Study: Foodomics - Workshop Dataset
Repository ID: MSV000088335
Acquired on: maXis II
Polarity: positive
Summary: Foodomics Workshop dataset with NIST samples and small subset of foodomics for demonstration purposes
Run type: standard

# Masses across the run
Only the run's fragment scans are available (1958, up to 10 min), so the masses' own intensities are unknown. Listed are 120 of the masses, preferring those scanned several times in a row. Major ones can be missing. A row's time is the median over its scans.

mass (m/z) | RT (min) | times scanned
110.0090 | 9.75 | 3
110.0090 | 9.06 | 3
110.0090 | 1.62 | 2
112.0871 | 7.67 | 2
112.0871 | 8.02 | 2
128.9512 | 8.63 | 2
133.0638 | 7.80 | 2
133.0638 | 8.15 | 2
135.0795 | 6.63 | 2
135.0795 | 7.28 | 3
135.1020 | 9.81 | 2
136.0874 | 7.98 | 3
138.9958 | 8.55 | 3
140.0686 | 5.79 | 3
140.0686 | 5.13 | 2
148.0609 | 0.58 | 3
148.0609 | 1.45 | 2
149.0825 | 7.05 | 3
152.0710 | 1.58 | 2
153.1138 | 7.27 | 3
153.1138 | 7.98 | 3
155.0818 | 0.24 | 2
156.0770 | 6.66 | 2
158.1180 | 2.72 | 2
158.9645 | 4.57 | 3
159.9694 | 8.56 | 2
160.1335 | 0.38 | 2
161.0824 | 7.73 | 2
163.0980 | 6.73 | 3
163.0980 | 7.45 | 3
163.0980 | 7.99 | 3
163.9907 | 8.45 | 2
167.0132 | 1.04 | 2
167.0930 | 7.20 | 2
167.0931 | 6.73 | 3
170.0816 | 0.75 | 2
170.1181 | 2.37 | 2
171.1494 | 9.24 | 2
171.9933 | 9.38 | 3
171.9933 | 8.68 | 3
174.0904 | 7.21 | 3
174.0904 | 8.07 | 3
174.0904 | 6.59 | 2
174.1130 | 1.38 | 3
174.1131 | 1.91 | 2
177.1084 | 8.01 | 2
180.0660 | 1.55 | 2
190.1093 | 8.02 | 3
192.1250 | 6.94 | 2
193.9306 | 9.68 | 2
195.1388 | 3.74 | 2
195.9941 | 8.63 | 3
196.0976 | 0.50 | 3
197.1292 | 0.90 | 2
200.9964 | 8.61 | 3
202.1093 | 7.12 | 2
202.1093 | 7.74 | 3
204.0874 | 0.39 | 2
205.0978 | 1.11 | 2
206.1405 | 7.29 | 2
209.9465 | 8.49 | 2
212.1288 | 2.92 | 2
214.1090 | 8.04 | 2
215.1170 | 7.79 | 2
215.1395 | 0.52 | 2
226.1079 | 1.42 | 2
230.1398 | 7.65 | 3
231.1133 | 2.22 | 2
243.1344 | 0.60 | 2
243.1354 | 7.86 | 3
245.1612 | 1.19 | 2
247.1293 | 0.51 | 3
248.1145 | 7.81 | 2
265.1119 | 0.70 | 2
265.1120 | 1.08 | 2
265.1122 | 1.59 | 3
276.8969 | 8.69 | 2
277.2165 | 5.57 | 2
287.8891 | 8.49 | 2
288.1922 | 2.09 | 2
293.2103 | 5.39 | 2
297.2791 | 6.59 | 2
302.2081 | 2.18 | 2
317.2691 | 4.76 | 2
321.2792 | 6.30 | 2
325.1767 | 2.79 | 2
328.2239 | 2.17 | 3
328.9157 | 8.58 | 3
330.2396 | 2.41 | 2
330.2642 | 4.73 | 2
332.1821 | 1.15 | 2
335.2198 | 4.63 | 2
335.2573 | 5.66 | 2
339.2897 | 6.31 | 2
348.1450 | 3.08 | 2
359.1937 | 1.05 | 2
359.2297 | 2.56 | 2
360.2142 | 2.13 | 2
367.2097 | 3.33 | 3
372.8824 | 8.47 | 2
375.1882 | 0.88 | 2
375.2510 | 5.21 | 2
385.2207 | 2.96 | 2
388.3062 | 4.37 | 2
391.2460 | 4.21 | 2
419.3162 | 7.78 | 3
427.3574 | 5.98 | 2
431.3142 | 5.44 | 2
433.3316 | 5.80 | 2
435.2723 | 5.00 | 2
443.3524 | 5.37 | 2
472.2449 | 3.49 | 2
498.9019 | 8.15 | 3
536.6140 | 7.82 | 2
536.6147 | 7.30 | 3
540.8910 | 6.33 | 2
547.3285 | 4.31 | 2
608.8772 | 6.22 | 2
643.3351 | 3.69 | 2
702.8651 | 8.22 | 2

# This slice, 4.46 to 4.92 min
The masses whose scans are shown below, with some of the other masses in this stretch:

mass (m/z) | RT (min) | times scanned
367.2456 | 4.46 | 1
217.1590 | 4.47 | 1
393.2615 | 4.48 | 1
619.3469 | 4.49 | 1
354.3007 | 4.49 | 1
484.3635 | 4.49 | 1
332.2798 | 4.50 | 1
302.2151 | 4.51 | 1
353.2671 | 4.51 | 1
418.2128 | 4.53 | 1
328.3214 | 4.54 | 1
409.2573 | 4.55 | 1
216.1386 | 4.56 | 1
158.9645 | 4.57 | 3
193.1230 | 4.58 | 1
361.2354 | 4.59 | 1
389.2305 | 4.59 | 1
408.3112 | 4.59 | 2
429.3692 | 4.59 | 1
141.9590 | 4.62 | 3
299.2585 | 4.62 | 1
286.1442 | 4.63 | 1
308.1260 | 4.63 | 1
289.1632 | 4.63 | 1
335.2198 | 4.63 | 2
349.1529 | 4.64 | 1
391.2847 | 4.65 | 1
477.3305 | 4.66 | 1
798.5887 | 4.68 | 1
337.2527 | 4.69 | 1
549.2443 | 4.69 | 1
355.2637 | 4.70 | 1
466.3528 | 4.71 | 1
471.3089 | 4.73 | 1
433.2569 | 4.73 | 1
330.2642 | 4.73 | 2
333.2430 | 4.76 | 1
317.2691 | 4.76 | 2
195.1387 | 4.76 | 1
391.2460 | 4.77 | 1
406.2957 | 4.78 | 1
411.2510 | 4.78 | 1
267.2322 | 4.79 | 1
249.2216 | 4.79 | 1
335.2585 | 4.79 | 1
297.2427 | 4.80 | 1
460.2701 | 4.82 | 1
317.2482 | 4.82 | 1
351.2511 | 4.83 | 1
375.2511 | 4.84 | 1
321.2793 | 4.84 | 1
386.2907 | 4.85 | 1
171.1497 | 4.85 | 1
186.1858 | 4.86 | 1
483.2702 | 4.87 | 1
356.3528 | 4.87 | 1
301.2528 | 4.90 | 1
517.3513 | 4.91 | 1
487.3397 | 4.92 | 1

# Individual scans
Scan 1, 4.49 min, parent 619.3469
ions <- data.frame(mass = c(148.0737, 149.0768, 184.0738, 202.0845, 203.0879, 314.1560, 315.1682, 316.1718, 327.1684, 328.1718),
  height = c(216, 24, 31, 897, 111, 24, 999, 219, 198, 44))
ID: Likely Stercobilinogen, CCC1C(=O)NC(Cc2[nH]c(Cc3[nH]c(CC4NC(=O)C(C)C4CC)c(C)c3CCC(=O)O)c(CCC(=O)O)c2C)C1C (C33H48N4O6, [M+Na]+).
Chance of each structure for C33H48N4O6 [M+Na]+: Stercobilinogen, CCC1C(=O)NC(Cc2[nH]c(Cc3[nH]c(CC4NC(=O)C(C)C4CC)c(C)c3CCC(=O)O)c(CCC(=O)O)c2C)C1C: 77%; other: 23%
Peaks: 202.0845 = C10H13NNaO2+; 148.0737 = C7H11NNaO+

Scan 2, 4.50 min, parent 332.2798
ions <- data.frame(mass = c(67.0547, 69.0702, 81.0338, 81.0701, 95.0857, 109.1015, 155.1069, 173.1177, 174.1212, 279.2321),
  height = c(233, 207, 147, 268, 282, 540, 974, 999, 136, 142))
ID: C18H38NO4+; most likely C18H34O4 as [M+NH4]+. No structure assigned. Class: Fatty Acyls.
Peaks: 279.2321 = C18H31O2+ loss of 2 H2O + NH3; 173.1177 = C9H17O3+ loss of C9H21NO; 155.1069 = C9H15O2+; 109.1015 = C8H13+; 95.0857 = C7H11+; 81.0701 = C6H9+; 81.0338 = C5H5O+; 69.0702 = C5H9+; 67.0547 = C5H7+

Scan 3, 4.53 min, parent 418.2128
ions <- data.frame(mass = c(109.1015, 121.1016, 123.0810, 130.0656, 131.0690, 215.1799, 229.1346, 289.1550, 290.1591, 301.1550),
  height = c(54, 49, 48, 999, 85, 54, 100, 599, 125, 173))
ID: C25H28N3O3+; most likely C25H27N3O3 as [M+H]+. No structure assigned.
Peaks: 301.1550 = C17H21N2O3+ loss of C8H7N; 289.1550 = C16H21N2O3+ loss of C9H7N; 229.1346 = C14H17N2O+ loss of C11H11NO2; 215.1799 = C16H23+; 130.0656 = C9H8N+; 123.0810 = C8H11O+; 121.1016 = C9H13+; 109.1015 = C8H13+

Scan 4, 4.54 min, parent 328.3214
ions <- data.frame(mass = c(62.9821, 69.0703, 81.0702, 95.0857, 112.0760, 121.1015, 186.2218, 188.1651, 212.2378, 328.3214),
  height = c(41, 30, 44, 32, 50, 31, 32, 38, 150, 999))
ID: C20H42NO2+; most likely C20H42NO2 as [M]+. No structure assigned.
Peaks: 328.3214 = precursor; 212.2378 = C14H30N+ loss of C6H12O2; 188.1651 = C10H22NO2+ loss of C10H20; 186.2218 = C12H28N+ loss of C8H14O2; 121.1015 = C9H13+; 112.0760 = C6H10NO+; 95.0857 = C7H11+; 81.0702 = C6H9+; 69.0703 = C5H9+

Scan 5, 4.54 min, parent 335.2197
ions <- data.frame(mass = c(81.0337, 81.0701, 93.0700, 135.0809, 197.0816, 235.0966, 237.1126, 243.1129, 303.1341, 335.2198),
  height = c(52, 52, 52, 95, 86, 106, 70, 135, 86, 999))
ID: Ion formula C18H32NaO4+; adduct and structure open. This scan alone may not settle the call.

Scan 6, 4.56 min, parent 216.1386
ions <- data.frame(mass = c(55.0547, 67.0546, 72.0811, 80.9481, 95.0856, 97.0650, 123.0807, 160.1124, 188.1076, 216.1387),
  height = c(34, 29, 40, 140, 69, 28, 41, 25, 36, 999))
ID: C14H18NO+; most likely C14H17NO as [M+H]+. No structure assigned.
Peaks: 216.1387 = precursor; 188.1076 = C12H14NO+ loss of C2H4; 160.1124 = C11H14N+ loss of C3H4O; 123.0807 = C8H11O+ loss of C6H7N; 97.0650 = C6H9O+ loss of C8H9N; 95.0856 = C7H11+ loss of C7H7NO; 72.0811 = C4H10N+ loss of C10H8O; 67.0546 = C5H7+ loss of C9H11NO; 55.0547 = C4H7+ loss of C10H11NO

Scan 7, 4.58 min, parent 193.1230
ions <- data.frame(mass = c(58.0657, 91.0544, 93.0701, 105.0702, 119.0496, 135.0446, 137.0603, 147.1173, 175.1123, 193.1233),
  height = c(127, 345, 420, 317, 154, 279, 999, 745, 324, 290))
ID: Ion formula C12H17O2+; adduct and structure open.
Peaks: 193.1233 = precursor; 175.1123 = C12H15O+ loss of H2O; 147.1173 = C11H15+ loss of CH2O2; 137.0603 = C8H9O2+ loss of C4H8; 135.0446 = C8H7O2+ loss of C4H10; 119.0496 = C8H7O+ loss of C4H10O; 105.0702 = C8H9+ loss of C4H8O2; 93.0701 = C7H9+ loss of C5H8O2; 91.0544 = C7H7+ loss of C5H10O2

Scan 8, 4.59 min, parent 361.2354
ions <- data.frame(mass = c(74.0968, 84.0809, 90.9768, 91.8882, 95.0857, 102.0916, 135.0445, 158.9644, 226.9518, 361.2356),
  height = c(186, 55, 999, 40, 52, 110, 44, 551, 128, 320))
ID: By mass alone: 102.0916 C5H12NO+, 95.0857 C7H11+, 84.0809 C5H10N+, 74.0968 C4H12N+.

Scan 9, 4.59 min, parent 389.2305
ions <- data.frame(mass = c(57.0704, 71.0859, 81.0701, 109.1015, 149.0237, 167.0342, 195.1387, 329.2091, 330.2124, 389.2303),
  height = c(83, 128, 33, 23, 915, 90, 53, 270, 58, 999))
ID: C21H34NaO5+; most likely C21H34O5 as [M+Na]+. No structure assigned.
Peaks: 389.2303 = precursor; 329.2091 = C19H30NaO3+ loss of C2H4O2; 195.1387 = C12H19O2+ loss of C9H15NaO3; 167.0342 = C8H7O4+; 149.0237 = C8H5O3+; 71.0859 = C5H11+; 57.0704 = C4H9+

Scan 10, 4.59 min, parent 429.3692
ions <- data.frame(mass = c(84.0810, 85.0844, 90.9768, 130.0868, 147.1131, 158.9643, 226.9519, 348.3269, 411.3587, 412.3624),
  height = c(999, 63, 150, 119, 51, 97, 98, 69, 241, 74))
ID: C24H49N2O4+; most likely C24H48N2O4 as [M+H]+. No structure assigned. Class: Carboxylic acids and derivatives.
Chance of each structure for C24H48N2O4 [M+H]+: 6-amino-2-(12-hydroxyoctadecanoylamino)hexanoic acid, CCCCCCC(O)CCCCCCCCCCC(=O)NC(CCCCN)C(=O)O: 45%; CCCCCCCCCCCCCCCC(O)CC(=O)NC(CCCCN)C(=O)O (in silico): 6%; other: 49%
Peaks: 411.3587 = C24H47N2O3+ loss of H2O; 348.3269 = C23H42NO+; 147.1131 = C6H15N2O2+; 130.0868 = C6H12NO2+; 84.0810 = C5H10N+

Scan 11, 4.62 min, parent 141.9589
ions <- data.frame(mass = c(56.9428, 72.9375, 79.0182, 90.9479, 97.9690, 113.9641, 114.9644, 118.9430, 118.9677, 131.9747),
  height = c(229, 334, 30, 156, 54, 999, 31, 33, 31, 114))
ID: Likely inorganic or metal-containing ion.

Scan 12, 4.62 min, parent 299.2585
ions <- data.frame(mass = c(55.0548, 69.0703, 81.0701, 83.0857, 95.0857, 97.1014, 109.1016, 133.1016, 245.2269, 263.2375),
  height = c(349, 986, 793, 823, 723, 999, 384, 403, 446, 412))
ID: Ion formula C18H35O3+; adduct and structure open.
Peaks: 263.2375 = C18H31O+ loss of 2 H2O; 245.2269 = C18H29+ loss of 3 H2O; 133.1016 = C10H13+; 109.1016 = C8H13+ loss of C10H22O3; 97.1014 = C7H13+; 95.0857 = C7H11+; 83.0857 = C6H11+; 81.0701 = C6H9+; 69.0703 = C5H9+; 55.0548 = C4H7+

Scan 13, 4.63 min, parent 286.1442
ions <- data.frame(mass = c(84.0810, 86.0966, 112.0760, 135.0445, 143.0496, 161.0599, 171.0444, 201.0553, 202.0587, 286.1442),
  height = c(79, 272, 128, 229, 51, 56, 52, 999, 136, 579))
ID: Neutral formula C17H19NO3 ([M+H]+); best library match Piperine, SMILES O=C(C=CC=Cc1ccc2c(c1)OCO2)N1CCCCC1.
Peaks: 286.1442 = precursor; 201.0553 = C12H9O3+ from *C(=O)C=CC=Cc1ccc2c(c1)OCO2; 171.0444 = C11H7O2+ loss of C6H13NO; 143.0496 = C10H7O+ loss of C7H13NO2; 135.0445 = C8H7O2+ loss of C9H13NO; 112.0760 = C6H10NO+ from *C(=O)N1CCCCC1; 86.0966 = C5H12N+ from *N1CCCCC1; 84.0810 = C5H10N+ tetrahydropyridinium (piperidine type)

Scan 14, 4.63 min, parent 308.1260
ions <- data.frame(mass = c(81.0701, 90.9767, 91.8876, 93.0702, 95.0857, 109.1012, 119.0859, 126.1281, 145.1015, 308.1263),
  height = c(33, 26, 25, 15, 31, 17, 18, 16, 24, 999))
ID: Appears at about the same time as scan 13, and together they fit one molecule, C17H19NO3, as [M+H]+ there and [M+Na]+ here. Likely Piperine, O=C(C=CC=Cc1ccc2c(c1)OCO2)N1CCCCC1 (C17H19NO3, [M+Na]+). Another ion of the same compound would help confirm this.
Peaks: 308.1263 = precursor; 145.1015 = C11H13+ loss of C6H6NNaO3; 119.0859 = C9H11+ loss of C8H8NNaO3; 109.1012 = C8H13+ loss of C9H6NNaO3; 95.0857 = C7H11+; 93.0702 = C7H9+; 81.0701 = C6H9+

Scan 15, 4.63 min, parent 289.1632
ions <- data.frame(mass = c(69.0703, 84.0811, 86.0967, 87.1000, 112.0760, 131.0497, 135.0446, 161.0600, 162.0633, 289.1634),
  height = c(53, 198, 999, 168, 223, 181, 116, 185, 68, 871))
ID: Ion formula probably C17H22NO3+. What was isolated is the M+1 isotope of that ion.

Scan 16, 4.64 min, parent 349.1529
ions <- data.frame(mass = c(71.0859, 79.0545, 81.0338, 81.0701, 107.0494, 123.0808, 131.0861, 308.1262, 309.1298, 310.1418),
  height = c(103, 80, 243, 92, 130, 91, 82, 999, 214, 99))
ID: By mass alone: 131.0861 C10H11+, 123.0808 C8H11O+, 107.0494 C7H7O+, 81.0701 C6H9+, 81.0338 C5H5O+, 79.0545 C6H7+, 71.0859 C5H11+.

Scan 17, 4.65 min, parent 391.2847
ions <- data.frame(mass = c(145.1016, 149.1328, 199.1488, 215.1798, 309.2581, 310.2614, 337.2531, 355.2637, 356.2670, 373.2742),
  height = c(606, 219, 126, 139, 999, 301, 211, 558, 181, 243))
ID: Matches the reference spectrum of 12-Ketolithocholic acid. Formula C24H38O4, ion [M+H]+, structure CC(CCC(=O)O)C1CCC2C3CCC4CC(O)CCC4(C)C3CC(=O)C12C.
Peaks: 373.2742 = C24H37O3+ loss of H2O; 355.2637 = C24H35O2+ loss of 2 H2O; 337.2531 = C24H33O+ loss of 3 H2O; 309.2581 = C23H33+; 215.1798 = C16H23+ loss of C8H16O4; 199.1488 = C15H19+ loss of C9H20O4; 149.1328 = C11H17+; 145.1016 = C11H13+

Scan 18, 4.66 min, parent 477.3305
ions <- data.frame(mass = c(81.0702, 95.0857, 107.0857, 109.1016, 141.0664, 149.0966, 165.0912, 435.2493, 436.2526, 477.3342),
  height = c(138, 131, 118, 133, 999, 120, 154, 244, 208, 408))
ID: By mass alone: 149.0966 C10H13O+, 141.0664 C6H9N2O2+, 109.1016 C8H13+, 107.0857 C8H11+, 95.0857 C7H11+, 81.0702 C6H9+.

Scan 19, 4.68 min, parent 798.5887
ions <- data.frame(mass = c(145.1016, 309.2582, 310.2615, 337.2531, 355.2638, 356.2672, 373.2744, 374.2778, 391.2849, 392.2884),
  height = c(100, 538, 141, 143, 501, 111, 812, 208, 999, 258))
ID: Tentatively 12-Ketolithocholic acid, CC(CCC(=O)O)C1CCC2C3CCC4CC(O)CCC4(C)C3CC(=O)C12C (C24H38O4, [2M+NH4]+). Class: Steroids and steroid derivatives. Another ion of the same compound would help confirm this.
Peaks: 391.2849 = C24H39O4+; 373.2744 = C24H37O3+; 355.2638 = C24H35O2+; 337.2531 = C24H33O+; 309.2582 = C23H33+; 145.1016 = C11H13+

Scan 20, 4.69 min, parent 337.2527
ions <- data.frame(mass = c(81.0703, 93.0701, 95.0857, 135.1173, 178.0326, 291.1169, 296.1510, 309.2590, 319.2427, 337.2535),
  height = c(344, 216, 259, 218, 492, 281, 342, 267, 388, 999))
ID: Ion formula C24H33O+; adduct and structure open. Another ion of the same compound would help confirm this.
Peaks: 337.2535 = precursor; 319.2427 = C24H31+ loss of H2O; 309.2590 = C23H33+ loss of CO; 135.1173 = C10H15+; 95.0857 = C7H11+; 93.0701 = C7H9+; 81.0703 = C6H9+

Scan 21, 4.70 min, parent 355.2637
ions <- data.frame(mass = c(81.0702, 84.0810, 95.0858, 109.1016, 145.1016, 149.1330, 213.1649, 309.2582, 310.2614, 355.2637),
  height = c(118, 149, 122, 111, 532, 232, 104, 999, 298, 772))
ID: Appears at about the same time as scan 19, and together they fit one molecule, C24H38O4, as [2M+NH4]+ there and [M+H-2H2O]+ here. That would make the ion C24H35O2+.
Peaks: 355.2637 = precursor; 309.2582 = C23H33+ loss of CH2O2; 213.1649 = C16H21+ loss of C8H14O2; 149.1330 = C11H17+; 145.1016 = C11H13+; 109.1016 = C8H13+; 95.0858 = C7H11+; 81.0702 = C6H9+

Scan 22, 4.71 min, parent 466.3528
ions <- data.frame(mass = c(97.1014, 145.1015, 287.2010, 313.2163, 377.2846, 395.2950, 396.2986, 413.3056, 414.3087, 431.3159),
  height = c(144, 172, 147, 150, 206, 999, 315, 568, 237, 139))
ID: C27H48NO5+; most likely C27H44O5 as [M+NH4]+. No structure assigned. Class: Steroids and steroid derivatives.
Chance of each structure for C27H44O5 [M+NH4]+: 3alpha,12alpha-Dihydroxy-7-oxo-5beta-cholestan-26-oic acid, CC(CCCC(C)C1CCC2C3C(=O)CC4CC(O)CCC4(C)C3CC(O)C12C)C(=O)O: 15%; CC1(C)CCC(C(C)(O)C2CCC3(O)C4=CCC5CC(O)C(O)CC5(C)C4CCC23C)O1: 4%; other: 81%
Peaks: 431.3159 = C27H43O4+ loss of H2O + NH3; 413.3056 = C27H41O3+ loss of 2 H2O + NH3; 395.2950 = C27H39O2+; 377.2846 = C27H37O+; 145.1015 = C11H13+; 97.1014 = C7H13+

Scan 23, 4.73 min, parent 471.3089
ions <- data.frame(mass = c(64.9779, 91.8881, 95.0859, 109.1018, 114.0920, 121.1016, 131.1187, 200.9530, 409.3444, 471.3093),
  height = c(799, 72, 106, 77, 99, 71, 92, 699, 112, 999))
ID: Appears at about the same time as scan 22, and the two masses fit one molecule, C27H44O5, as [M+NH4]+ there and [M+Na]+ here. The ion is then C27H44NaO5+.

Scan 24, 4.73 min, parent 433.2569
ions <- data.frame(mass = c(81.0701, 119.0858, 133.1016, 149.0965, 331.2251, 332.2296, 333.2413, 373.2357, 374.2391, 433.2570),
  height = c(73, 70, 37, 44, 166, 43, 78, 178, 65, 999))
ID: C23H38NaO6+; most likely C23H38O6 as [M+Na]+. No structure assigned.
Peaks: 433.2570 = precursor; 373.2357 = C21H34NaO4+ loss of C2H4O2; 333.2413 = C19H34NaO3+ loss of C4H4O3; 331.2251 = C19H32NaO3+ loss of C4H6O3; 149.0965 = C10H13O+; 133.1016 = C10H13+; 119.0858 = C9H11+; 81.0701 = C6H9+

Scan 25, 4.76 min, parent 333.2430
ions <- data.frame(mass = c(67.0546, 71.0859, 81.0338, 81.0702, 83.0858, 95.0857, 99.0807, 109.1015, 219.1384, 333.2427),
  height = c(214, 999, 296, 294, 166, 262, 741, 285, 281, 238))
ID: Ion formula C21H33O3+; adduct and structure open.
Peaks: 333.2427 = precursor; 219.1384 = C14H19O2+ loss of C7H14O; 109.1015 = C8H13+; 99.0807 = C6H11O+; 95.0857 = C7H11+; 83.0858 = C6H11+; 81.0702 = C6H9+; 81.0338 = C5H5O+; 71.0859 = C5H11+; 67.0546 = C5H7+

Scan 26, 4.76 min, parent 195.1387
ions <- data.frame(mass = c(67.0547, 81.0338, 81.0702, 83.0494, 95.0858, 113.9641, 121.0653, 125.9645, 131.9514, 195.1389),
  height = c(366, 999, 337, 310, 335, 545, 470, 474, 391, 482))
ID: C12H19O2+; most likely C12H18O2 as [M+H]+. No structure assigned.
Peaks: 195.1389 = precursor; 121.0653 = C8H9O+ loss of C4H10O; 95.0858 = C7H11+ loss of C5H8O2; 83.0494 = C5H7O+ loss of C7H12O; 81.0702 = C6H9+ loss of C6H10O2; 81.0338 = C5H5O+ loss of C7H14O; 67.0547 = C5H7+ loss of C7H12O2

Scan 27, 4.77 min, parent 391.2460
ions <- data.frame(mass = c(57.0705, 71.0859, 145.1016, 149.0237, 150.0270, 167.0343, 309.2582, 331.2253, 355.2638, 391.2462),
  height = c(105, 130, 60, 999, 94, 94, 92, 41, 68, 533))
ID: Ion formula probably C21H36NaO5+. Another ion of the same compound would help confirm this.
Peaks: 391.2462 = precursor; 331.2253 = C19H32NaO3+ loss of C2H4O2; 167.0343 = C8H7O4+; 149.0237 = C8H5O3+; 145.1016 = C11H13+; 71.0859 = C5H11+; 57.0705 = C4H9+

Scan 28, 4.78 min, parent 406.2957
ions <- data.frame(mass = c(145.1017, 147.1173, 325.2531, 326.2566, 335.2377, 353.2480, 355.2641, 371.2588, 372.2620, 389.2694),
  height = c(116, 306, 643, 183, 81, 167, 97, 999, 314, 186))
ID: C24H40NO4+; most likely C24H36O4 as [M+NH4]+. No structure assigned. Class: Steroids and steroid derivatives.
Chance of each structure for C24H36O4 [M+NH4]+: 3,12-Diketocholanic acid, CC(CCC(=O)O)C1CCC2C3CCC4CC(=O)CCC4(C)C3CC(=O)C12C: 45%; 3,7-Diketocholanic acid, CC(CCC(=O)O)C1CCC2C3C(=O)CC4CC(=O)CCC4(C)C3CCC12C: 7%; other: 48%
Peaks: 389.2694 = C24H37O4+ loss of NH3; 371.2588 = C24H35O3+ loss of H2O + NH3; 353.2480 = C24H33O2+ loss of 2 H2O + NH3; 335.2377 = C24H31O+; 325.2531 = C23H33O+; 147.1173 = C11H15+; 145.1017 = C11H13+

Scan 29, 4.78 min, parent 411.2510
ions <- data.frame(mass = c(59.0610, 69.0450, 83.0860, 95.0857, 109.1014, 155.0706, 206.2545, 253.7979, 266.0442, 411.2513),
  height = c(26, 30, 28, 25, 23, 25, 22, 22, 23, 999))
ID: Elutes with scan 28, and the two masses fit one molecule, C24H36O4, as [M+NH4]+ there and [M+Na]+ here. So this ion is probably C24H36NaO4+.

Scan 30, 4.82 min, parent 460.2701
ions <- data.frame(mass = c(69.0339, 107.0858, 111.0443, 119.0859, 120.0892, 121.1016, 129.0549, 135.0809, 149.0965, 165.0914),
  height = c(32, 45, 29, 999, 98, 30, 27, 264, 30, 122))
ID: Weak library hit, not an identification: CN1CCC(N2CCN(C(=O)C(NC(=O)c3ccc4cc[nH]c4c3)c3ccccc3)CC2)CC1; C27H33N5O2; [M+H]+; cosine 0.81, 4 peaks. Candidate ion formulas, none certain: C26H38NO6+ 0.80. Under C26H38NO6+: fragments: 165.0914 C10H13O2+, 135.0809 C9H11O+, 119.0859 C9H11+, 107.0858 C8H11+.

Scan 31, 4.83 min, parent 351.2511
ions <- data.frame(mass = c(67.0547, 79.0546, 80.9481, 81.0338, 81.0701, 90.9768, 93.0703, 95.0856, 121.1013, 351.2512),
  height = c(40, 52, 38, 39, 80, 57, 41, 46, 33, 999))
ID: Ion formula probably C19H36NaO4+.
Peaks: 351.2512 = precursor; 121.1013 = C9H13+; 95.0856 = C7H11+; 93.0703 = C7H9+; 81.0701 = C6H9+; 81.0338 = C5H5O+; 79.0546 = C6H7+; 67.0547 = C5H7+

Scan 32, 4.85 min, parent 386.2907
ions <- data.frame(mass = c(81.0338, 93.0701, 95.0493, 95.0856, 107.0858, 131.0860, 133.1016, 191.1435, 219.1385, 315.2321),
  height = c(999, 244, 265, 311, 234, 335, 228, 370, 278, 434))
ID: C21H40NO5+; most likely C21H36O5 as [M+NH4]+. No structure assigned.
Peaks: 315.2321 = C21H31O2+; 191.1435 = C13H19O+; 133.1016 = C10H13+; 131.0860 = C10H11+; 107.0858 = C8H11+; 95.0856 = C7H11+; 95.0493 = C6H7O+; 93.0701 = C7H9+; 81.0338 = C5H5O+

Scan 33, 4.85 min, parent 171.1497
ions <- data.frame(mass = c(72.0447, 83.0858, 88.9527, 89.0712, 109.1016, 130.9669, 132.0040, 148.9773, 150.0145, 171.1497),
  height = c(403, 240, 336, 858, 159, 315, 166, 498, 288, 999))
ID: Tentatively 3-Cyclohexyl-1,1-dimethylurea, CN(C)C(=O)NC1CCCCC1 or a related isomer (C9H18N2O, [M+H]+).
Chance of each structure for C9H18N2O [M+H]+: 3-Cyclohexyl-1,1-dimethylurea, CN(C)C(=O)NC1CCCCC1: 50%; other: 50%
Peaks: 171.1497 = precursor; 109.1016 = C8H13+ loss of CH6N2O; 89.0712 = C3H9N2O+ loss of C6H10; 83.0858 = C6H11+ loss of C3H8N2O; 72.0447 = C3H6NO+ loss of C6H13N

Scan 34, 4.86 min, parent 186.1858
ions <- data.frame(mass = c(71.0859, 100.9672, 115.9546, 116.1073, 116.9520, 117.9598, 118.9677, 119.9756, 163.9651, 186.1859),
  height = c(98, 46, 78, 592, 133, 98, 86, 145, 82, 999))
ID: C11H24NO+; most likely C11H23NO as [M+H]+. No structure assigned.
Chance of each structure for C11H23NO [M+H]+: CCC(C)CNC(=O)C(C)C(C)C (in silico): 8%; N-[(2S)-2-methylbutyl]hexanamide, CCCCCC(=O)NCC(C)CC: 7%; 3-methyl-N-(2-methylbutyl)pentanamide, CCC(C)CNC(=O)CC(C)CC: 6%; N-pentylhexanamide, CCCCCNC(=O)CCCCC: 3%; other: 76%
Peaks: 186.1859 = precursor; 116.1073 = C6H14NO+ loss of C5H10; 71.0859 = C5H11+ loss of C6H13NO

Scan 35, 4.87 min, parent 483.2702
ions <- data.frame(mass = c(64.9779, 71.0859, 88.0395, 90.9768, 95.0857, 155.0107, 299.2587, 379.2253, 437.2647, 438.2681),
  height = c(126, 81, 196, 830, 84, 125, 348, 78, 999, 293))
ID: Mass differences fit CH2O2 to 437.2647. By mass alone: 95.0857 C7H11+, 88.0395 C3H6NO2+, 71.0859 C5H11+.

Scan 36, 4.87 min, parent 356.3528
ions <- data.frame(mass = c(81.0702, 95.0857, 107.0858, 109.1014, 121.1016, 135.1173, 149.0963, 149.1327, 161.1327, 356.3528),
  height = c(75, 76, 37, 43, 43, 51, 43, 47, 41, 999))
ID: Ion formula probably C22H46NO2+.
Peaks: 356.3528 = precursor; 161.1327 = C12H17+; 149.1327 = C11H17+; 135.1173 = C10H15+; 121.1016 = C9H13+; 109.1014 = C8H13+; 107.0858 = C8H11+; 95.0857 = C7H11+; 81.0702 = C6H9+

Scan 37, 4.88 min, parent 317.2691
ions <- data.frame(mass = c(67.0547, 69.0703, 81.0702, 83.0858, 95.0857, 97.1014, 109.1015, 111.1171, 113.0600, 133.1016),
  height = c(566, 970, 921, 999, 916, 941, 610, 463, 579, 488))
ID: [M+H]+ of C18H36O4; probably 9,10-Dihydroxystearic acid, CCCCCCCCC(O)C(O)CCCCCCCC(=O)O or a near isomer. Class: Fatty Acyls.
Peaks: 133.1016 = C10H13+; 113.0600 = C6H9O2+; 111.1171 = C8H15+; 109.1015 = C8H13+; 97.1014 = C7H13+; 95.0857 = C7H11+; 83.0858 = C6H11+; 81.0702 = C6H9+; 69.0703 = C5H9+; 67.0547 = C5H7+

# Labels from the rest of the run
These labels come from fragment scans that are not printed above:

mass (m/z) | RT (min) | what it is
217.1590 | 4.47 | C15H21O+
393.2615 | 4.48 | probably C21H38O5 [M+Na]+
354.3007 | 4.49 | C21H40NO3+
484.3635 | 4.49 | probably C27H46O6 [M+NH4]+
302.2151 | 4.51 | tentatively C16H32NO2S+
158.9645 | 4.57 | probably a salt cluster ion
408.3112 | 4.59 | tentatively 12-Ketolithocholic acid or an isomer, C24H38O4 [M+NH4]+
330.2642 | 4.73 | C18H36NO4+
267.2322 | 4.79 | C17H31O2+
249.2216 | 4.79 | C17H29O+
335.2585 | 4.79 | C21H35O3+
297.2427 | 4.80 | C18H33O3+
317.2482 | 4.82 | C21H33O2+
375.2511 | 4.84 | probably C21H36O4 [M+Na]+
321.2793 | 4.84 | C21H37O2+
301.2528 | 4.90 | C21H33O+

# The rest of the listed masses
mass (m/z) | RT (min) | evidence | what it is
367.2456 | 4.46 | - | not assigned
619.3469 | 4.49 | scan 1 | likely Stercobilinogen, C33H48N4O6 [M+Na]+
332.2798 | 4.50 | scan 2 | probably C18H34O4 [M+NH4]+
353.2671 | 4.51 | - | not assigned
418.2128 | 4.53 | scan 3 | probably C25H27N3O3 [M+H]+
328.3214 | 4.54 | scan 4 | probably C20H42NO2 [M]+
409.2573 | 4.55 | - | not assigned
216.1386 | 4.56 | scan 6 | probably C14H17NO [M+H]+
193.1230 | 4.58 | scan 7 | C12H17O2+
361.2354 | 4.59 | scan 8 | not assigned
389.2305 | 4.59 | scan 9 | probably C21H34O5 [M+Na]+
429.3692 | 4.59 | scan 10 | probably C24H48N2O4 [M+H]+
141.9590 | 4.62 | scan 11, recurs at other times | probably an inorganic or metal-containing ion (perhaps background, or a peak's tail)
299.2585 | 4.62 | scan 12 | C18H35O3+
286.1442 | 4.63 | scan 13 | putatively Piperine, C17H19NO3 [M+H]+
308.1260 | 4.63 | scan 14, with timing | probably [M+Na]+ of the molecule that gives 286.1442 (putatively Piperine)
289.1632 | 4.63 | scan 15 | perhaps an isotope peak of C17H22NO3+
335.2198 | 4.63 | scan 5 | probably C18H32NaO4+
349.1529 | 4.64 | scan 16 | not assigned
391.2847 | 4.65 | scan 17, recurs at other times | putatively 12-Ketolithocholic acid, C24H38O4 [M+H]+ (perhaps background, or a peak's tail)
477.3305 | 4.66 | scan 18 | not assigned
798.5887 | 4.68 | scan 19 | tentatively 12-Ketolithocholic acid, C24H38O4 [2M+NH4]+
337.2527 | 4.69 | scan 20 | probably C24H33O+
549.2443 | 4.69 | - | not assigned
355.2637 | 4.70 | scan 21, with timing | probably [M+H-2H2O]+ of the molecule that gives 798.5887 (tentatively 12-Ketolithocholic acid)
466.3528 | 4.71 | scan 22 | probably C27H44O5 [M+NH4]+
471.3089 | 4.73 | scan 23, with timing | probably [M+Na]+ of the molecule that gives 466.3528 (C27H44O5)
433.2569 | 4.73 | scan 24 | probably C23H38O6 [M+Na]+
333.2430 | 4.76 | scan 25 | C21H33O3+
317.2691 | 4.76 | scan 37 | likely 9,10-Dihydroxystearic acid or an isomer, C18H36O4 [M+H]+
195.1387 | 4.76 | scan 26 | probably C12H18O2 [M+H]+
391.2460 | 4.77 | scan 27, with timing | probably [M+Na]+ of the molecule that gives 386.2907 (C21H36O5)
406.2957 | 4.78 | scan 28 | probably C24H36O4 [M+NH4]+
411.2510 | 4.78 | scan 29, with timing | probably [M+Na]+ of the molecule that gives 406.2957 (C24H36O4)
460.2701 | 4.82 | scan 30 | not assigned
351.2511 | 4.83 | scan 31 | tentatively C19H36NaO4+
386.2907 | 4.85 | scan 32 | probably C21H36O5 [M+NH4]+
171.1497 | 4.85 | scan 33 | tentatively 3-Cyclohexyl-1,1-dimethylurea or an isomer, C9H18N2O [M+H]+
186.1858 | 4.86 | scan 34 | probably C11H23NO [M+H]+
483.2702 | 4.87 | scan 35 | not assigned
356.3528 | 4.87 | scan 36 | tentatively C22H46NO2+
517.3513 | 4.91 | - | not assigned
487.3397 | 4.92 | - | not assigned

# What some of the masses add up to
- At 4.63 min, 2 masses probably come from one molecule, putatively Piperine (C17H19NO3): 286.1442 [M+H]+ and 308.1260 [M+Na]+.
- At 4.68 min, 2 masses probably come from one molecule, tentatively 12-Ketolithocholic acid (C24H38O4): 798.5887 [2M+NH4]+ and 355.2637 [M+H-2H2O]+.
- At 4.71 min, 2 masses probably come from one molecule, C27H44O5: 466.3528 [M+NH4]+ and 471.3089 [M+Na]+.
- At 4.78 min, 2 masses probably come from one molecule, C24H36O4: 406.2957 [M+NH4]+ and 411.2510 [M+Na]+.
- At 4.85 min, 2 masses probably come from one molecule, C21H36O5: 386.2907 [M+NH4]+ and 391.2460 [M+Na]+.